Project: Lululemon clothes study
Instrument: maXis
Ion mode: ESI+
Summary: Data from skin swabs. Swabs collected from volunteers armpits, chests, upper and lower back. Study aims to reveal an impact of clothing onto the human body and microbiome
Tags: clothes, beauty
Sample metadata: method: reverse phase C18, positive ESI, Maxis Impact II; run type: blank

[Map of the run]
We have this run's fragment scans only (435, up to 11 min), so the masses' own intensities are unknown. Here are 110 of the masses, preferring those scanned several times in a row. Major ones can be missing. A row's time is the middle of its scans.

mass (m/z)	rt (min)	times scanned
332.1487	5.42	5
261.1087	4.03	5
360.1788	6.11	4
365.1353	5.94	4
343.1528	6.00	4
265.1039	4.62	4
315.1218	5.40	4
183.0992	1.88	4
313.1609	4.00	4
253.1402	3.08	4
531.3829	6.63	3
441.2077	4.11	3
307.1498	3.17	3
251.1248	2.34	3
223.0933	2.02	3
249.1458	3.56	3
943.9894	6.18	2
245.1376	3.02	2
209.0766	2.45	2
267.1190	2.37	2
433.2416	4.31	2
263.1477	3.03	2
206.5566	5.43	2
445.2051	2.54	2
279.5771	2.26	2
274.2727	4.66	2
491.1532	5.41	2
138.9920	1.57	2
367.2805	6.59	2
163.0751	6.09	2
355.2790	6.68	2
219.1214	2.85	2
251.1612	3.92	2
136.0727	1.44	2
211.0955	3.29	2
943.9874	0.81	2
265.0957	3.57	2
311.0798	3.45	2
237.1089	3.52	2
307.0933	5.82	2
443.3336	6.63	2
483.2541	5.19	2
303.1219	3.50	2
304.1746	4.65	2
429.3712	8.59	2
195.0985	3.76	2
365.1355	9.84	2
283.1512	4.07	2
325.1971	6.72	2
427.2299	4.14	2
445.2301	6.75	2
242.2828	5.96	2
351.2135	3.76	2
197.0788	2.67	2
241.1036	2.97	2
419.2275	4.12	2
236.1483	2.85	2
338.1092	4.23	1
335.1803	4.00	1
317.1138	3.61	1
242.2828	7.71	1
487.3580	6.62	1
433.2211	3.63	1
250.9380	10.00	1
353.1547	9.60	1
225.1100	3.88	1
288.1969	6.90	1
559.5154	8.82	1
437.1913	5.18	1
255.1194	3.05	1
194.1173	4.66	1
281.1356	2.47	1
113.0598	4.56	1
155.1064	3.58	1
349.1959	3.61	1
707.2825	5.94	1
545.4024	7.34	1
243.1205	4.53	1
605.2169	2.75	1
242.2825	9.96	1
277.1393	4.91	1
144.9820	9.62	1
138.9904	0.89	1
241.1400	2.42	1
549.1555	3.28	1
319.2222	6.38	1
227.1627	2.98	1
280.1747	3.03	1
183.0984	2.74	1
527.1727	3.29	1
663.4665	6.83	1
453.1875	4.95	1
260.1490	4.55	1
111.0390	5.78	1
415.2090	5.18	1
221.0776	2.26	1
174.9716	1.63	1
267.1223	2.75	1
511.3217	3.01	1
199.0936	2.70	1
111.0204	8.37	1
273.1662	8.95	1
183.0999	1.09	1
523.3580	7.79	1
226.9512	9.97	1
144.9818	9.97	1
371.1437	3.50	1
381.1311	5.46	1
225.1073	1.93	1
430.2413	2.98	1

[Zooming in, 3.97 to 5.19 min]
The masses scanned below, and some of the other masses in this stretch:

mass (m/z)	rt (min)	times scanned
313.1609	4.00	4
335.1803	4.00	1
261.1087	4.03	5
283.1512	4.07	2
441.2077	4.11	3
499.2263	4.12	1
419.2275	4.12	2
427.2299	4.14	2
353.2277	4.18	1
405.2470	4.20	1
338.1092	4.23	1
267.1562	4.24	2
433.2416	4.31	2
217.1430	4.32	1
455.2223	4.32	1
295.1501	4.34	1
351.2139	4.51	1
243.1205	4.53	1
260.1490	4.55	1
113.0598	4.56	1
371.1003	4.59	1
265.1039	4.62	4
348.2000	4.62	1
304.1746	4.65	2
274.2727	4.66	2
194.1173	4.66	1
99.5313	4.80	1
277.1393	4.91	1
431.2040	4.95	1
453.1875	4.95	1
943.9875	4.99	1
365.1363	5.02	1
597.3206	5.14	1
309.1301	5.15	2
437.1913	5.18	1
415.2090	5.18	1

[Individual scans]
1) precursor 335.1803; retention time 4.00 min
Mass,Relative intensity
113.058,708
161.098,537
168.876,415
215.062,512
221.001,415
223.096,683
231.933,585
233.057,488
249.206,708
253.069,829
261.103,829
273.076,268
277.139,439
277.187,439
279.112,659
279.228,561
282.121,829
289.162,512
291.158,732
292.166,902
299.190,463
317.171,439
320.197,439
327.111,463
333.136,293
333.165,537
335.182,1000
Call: Ion formula probably C17H28NaO5+. This ion alone may not settle the call. Some main peaks are unassigned, so the spectrum may be mixed.

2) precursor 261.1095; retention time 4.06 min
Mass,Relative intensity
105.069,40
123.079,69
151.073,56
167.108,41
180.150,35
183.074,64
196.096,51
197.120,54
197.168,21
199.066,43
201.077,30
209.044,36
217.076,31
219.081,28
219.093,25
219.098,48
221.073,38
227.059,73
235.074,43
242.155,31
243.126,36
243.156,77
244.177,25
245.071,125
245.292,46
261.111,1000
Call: Ion formula probably C13H18NaO4+. This ion alone may not settle the call.

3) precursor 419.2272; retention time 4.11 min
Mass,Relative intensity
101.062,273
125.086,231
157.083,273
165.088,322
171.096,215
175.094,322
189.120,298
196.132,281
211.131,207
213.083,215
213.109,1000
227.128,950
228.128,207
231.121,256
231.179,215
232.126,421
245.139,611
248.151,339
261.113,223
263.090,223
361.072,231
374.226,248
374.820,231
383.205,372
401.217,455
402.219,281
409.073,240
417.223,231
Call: Ion formula probably C20H35O9+. A better scan would help confirm this. Some main peaks are unassigned, so the spectrum may be mixed.

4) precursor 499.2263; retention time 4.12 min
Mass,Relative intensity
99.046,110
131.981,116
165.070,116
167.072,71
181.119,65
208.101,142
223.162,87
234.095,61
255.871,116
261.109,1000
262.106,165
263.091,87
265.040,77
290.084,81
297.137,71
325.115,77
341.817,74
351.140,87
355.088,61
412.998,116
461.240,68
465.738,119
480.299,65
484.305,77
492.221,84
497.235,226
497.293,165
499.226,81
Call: Ion formula probably C26H36NaO8+. This ion alone may not settle the call. (p = 0.79).
Fragment ions: 99.046 C5H7O2+ | 165.070 C13H9+ | 167.072 C9H11O3+ | 181.119 C9H18NaO2+ | 261.109 C13H18NaO4+ | 297.137 C15H21O6+ | 499.226 precursor

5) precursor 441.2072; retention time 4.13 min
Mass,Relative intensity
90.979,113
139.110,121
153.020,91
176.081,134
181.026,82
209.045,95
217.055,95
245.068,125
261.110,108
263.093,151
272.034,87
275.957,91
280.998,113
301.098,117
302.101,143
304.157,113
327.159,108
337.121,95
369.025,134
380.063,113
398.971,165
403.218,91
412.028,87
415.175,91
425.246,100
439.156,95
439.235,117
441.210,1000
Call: The ion is C20H34NaO9+. This ion alone may not settle the call.

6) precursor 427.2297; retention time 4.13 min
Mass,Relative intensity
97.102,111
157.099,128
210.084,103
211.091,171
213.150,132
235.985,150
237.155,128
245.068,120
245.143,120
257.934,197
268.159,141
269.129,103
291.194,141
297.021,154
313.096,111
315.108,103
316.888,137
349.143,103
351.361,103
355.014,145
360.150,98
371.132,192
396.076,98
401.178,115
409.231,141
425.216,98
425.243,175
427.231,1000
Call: The ion is C20H36NaO8+. This ion alone may not settle the call. Some main peaks are unassigned, so the spectrum may be mixed.

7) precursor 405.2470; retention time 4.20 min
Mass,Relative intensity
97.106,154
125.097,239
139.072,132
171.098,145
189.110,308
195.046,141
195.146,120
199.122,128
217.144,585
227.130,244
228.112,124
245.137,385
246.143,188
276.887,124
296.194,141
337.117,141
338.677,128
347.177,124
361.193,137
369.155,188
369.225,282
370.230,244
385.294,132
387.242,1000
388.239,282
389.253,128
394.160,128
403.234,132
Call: The ion is C20H37O8+. A better scan would help confirm this.

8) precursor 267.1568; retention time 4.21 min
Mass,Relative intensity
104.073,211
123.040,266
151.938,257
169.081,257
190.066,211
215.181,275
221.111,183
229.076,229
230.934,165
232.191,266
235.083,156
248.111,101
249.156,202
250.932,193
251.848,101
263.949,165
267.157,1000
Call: Ion formula probably C15H23O4+. A better scan would help confirm this. Some main peaks are unassigned, so the spectrum may be mixed.

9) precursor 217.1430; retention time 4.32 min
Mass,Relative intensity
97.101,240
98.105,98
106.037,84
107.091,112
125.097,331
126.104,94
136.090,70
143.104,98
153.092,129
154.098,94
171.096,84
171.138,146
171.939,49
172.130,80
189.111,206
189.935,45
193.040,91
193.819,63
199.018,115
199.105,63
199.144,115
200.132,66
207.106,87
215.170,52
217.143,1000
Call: Ion C11H21O4+, likely [M+H]+ of C11H20O4; structure open. (p = 0.72).
Structure candidates for C11H20O4 [M+H]+, most likely first: 17% azelaic acid monoethyl ester, CCOC(=O)CCCCCCCC(=O)O | 83% not listed
Fragment ions: 97.101 C7H13+ | 125.097 C8H13O+ loss of C3H8O3 | 153.092 C9H13O2+ | 171.138 C10H19O2+ loss of CH2O2 | 189.111 C9H17O4+ loss of C2H4 | 217.143 precursor

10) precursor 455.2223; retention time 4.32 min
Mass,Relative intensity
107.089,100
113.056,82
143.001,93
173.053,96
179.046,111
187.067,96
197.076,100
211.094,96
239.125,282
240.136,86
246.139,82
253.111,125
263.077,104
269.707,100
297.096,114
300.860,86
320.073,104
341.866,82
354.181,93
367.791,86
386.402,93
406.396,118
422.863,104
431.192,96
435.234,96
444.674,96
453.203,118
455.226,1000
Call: Ion formula probably C21H36NaO9+. This ion alone may not settle the call.

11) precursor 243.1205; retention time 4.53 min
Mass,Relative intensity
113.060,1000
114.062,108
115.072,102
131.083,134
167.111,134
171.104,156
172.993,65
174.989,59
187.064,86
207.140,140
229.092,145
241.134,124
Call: Ion formula probably C12H19O5+. This ion alone may not settle the call.

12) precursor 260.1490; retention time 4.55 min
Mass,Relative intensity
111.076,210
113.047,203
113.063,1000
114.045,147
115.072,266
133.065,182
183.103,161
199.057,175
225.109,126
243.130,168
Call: Ion formula probably C12H22NO5+. A better scan would help confirm this. Some main peaks are unassigned, so the spectrum may be mixed.

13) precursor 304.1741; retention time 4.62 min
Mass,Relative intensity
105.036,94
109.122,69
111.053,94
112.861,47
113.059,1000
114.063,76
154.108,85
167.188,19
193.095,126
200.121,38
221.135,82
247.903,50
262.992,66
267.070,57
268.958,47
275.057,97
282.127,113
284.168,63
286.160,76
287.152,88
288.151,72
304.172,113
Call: Ion formula probably C14H26NO6+. A better scan would help confirm this. (p = 0.70).
Structure candidates for C14H22O6 [M+NH4]+, most likely first: 13% C=C(C)C(=O)OCCOCCOCCOC(=O)C(=C)C | 87% not listed
Fragment ions: 113.059 C6H9O2+ | 287.152 C14H23O6+ loss of NH3 | 304.172 precursor

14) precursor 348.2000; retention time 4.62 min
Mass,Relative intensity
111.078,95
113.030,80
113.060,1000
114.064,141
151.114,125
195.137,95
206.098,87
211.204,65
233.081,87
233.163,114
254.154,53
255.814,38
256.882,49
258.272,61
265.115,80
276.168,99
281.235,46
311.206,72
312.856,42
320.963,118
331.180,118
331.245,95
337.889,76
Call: Ion C16H30NO7+, likely [M+NH4]+ of C16H26O7; structure open. A better scan would help confirm this. (p = 0.79).
Structure candidates for C16H26O7 [M+NH4]+, most likely first: 37% Tetraethylene glycol dimethacrylate, C=C(C)C(=O)OCCOCCOCCOCCOC(=O)C(=C)C | 63% not listed
Fragment ions: 113.060 C6H9O2+ | 195.137 C12H19O2+ | 211.204 C14H27O+

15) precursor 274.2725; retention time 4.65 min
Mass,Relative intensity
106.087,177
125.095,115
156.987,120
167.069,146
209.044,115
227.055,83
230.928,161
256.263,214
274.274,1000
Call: Ion formula probably C16H36NO2+.

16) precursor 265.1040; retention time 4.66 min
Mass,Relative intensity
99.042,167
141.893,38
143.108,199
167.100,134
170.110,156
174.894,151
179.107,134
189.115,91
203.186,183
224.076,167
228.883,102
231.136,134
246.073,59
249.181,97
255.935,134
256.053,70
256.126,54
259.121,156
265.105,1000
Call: Ion formula probably C12H18NaO5+. This ion alone may not settle the call.

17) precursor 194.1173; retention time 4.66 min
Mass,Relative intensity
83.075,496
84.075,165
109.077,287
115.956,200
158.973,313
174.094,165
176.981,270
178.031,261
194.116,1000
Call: Ion formula probably C11H16NO2+.

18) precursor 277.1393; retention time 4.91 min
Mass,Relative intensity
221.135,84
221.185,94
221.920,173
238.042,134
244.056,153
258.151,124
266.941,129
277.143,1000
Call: Ion formula probably C14H22NaO4+. This ion alone may not settle the call.

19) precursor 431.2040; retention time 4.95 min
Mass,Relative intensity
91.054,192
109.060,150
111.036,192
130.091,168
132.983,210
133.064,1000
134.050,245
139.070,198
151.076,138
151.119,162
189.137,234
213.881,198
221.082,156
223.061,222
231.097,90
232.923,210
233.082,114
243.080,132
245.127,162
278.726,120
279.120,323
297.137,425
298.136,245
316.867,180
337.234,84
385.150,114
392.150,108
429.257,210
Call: The ion is C24H31O7+. A better scan would help confirm this. Some main peaks are unassigned, so the spectrum may be mixed.

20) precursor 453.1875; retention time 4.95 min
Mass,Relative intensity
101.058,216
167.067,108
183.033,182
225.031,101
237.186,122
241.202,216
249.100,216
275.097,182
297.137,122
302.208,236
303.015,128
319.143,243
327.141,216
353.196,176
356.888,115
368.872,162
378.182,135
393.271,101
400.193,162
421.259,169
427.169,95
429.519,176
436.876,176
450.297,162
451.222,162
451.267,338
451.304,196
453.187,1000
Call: The ion is C24H30NaO7+. This ion alone may not settle the call.

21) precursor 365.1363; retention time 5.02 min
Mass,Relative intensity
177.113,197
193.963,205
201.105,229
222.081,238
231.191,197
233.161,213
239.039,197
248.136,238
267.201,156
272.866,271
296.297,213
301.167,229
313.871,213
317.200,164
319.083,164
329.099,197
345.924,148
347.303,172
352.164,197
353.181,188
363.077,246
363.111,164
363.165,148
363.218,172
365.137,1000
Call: Ion formula probably C20H22NaO5+. This ion alone may not settle the call. Some main peaks are unassigned, so the spectrum may be mixed.

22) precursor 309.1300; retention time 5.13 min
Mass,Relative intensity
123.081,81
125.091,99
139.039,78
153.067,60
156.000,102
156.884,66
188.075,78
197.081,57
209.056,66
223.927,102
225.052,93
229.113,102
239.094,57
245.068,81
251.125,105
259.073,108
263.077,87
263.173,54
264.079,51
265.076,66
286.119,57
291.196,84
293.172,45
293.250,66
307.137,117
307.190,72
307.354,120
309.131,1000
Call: Ion formula probably C14H22NaO6+. This ion alone may not settle the call.

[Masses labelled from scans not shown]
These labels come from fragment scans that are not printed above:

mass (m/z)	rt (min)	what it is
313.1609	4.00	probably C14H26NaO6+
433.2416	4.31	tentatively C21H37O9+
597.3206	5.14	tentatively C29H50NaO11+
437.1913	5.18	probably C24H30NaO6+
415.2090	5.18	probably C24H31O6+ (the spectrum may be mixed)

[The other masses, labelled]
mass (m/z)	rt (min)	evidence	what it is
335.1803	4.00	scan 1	tentatively C17H28NaO5+ (the spectrum may be mixed)
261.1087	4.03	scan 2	tentatively C13H18NaO4+
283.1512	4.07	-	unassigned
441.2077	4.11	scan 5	probably C20H34NaO9+
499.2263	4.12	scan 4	tentatively C26H36NaO8+
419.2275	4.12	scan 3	tentatively C20H35O9+ (the spectrum may be mixed)
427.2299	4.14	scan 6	probably C20H36NaO8+ (the spectrum may be mixed)
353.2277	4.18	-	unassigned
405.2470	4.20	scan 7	probably C20H37O8+
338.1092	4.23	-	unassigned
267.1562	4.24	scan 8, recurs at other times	tentatively C15H23O4+ (the spectrum may be mixed) (perhaps background, or a peak's tail)
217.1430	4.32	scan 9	probably C11H20O4 [M+H]+
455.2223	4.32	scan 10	tentatively C21H36NaO9+
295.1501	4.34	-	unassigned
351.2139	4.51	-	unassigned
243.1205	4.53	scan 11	tentatively C12H19O5+
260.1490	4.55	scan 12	tentatively C12H22NO5+ (the spectrum may be mixed)
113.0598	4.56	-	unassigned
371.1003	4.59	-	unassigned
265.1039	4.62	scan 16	tentatively C12H18NaO5+
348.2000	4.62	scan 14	probably C16H26O7 [M+NH4]+
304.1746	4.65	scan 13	tentatively C14H26NO6+
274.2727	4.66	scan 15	tentatively C16H36NO2+
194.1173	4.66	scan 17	tentatively C11H16NO2+
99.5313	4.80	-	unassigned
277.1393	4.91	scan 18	tentatively C14H22NaO4+
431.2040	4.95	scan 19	probably C24H31O7+ (the spectrum may be mixed)
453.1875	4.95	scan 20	probably C24H30NaO7+
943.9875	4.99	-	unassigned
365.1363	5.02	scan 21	tentatively C20H22NaO5+ (the spectrum may be mixed)
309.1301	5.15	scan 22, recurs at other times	tentatively C14H22NaO6+ (perhaps background, or a peak's tail)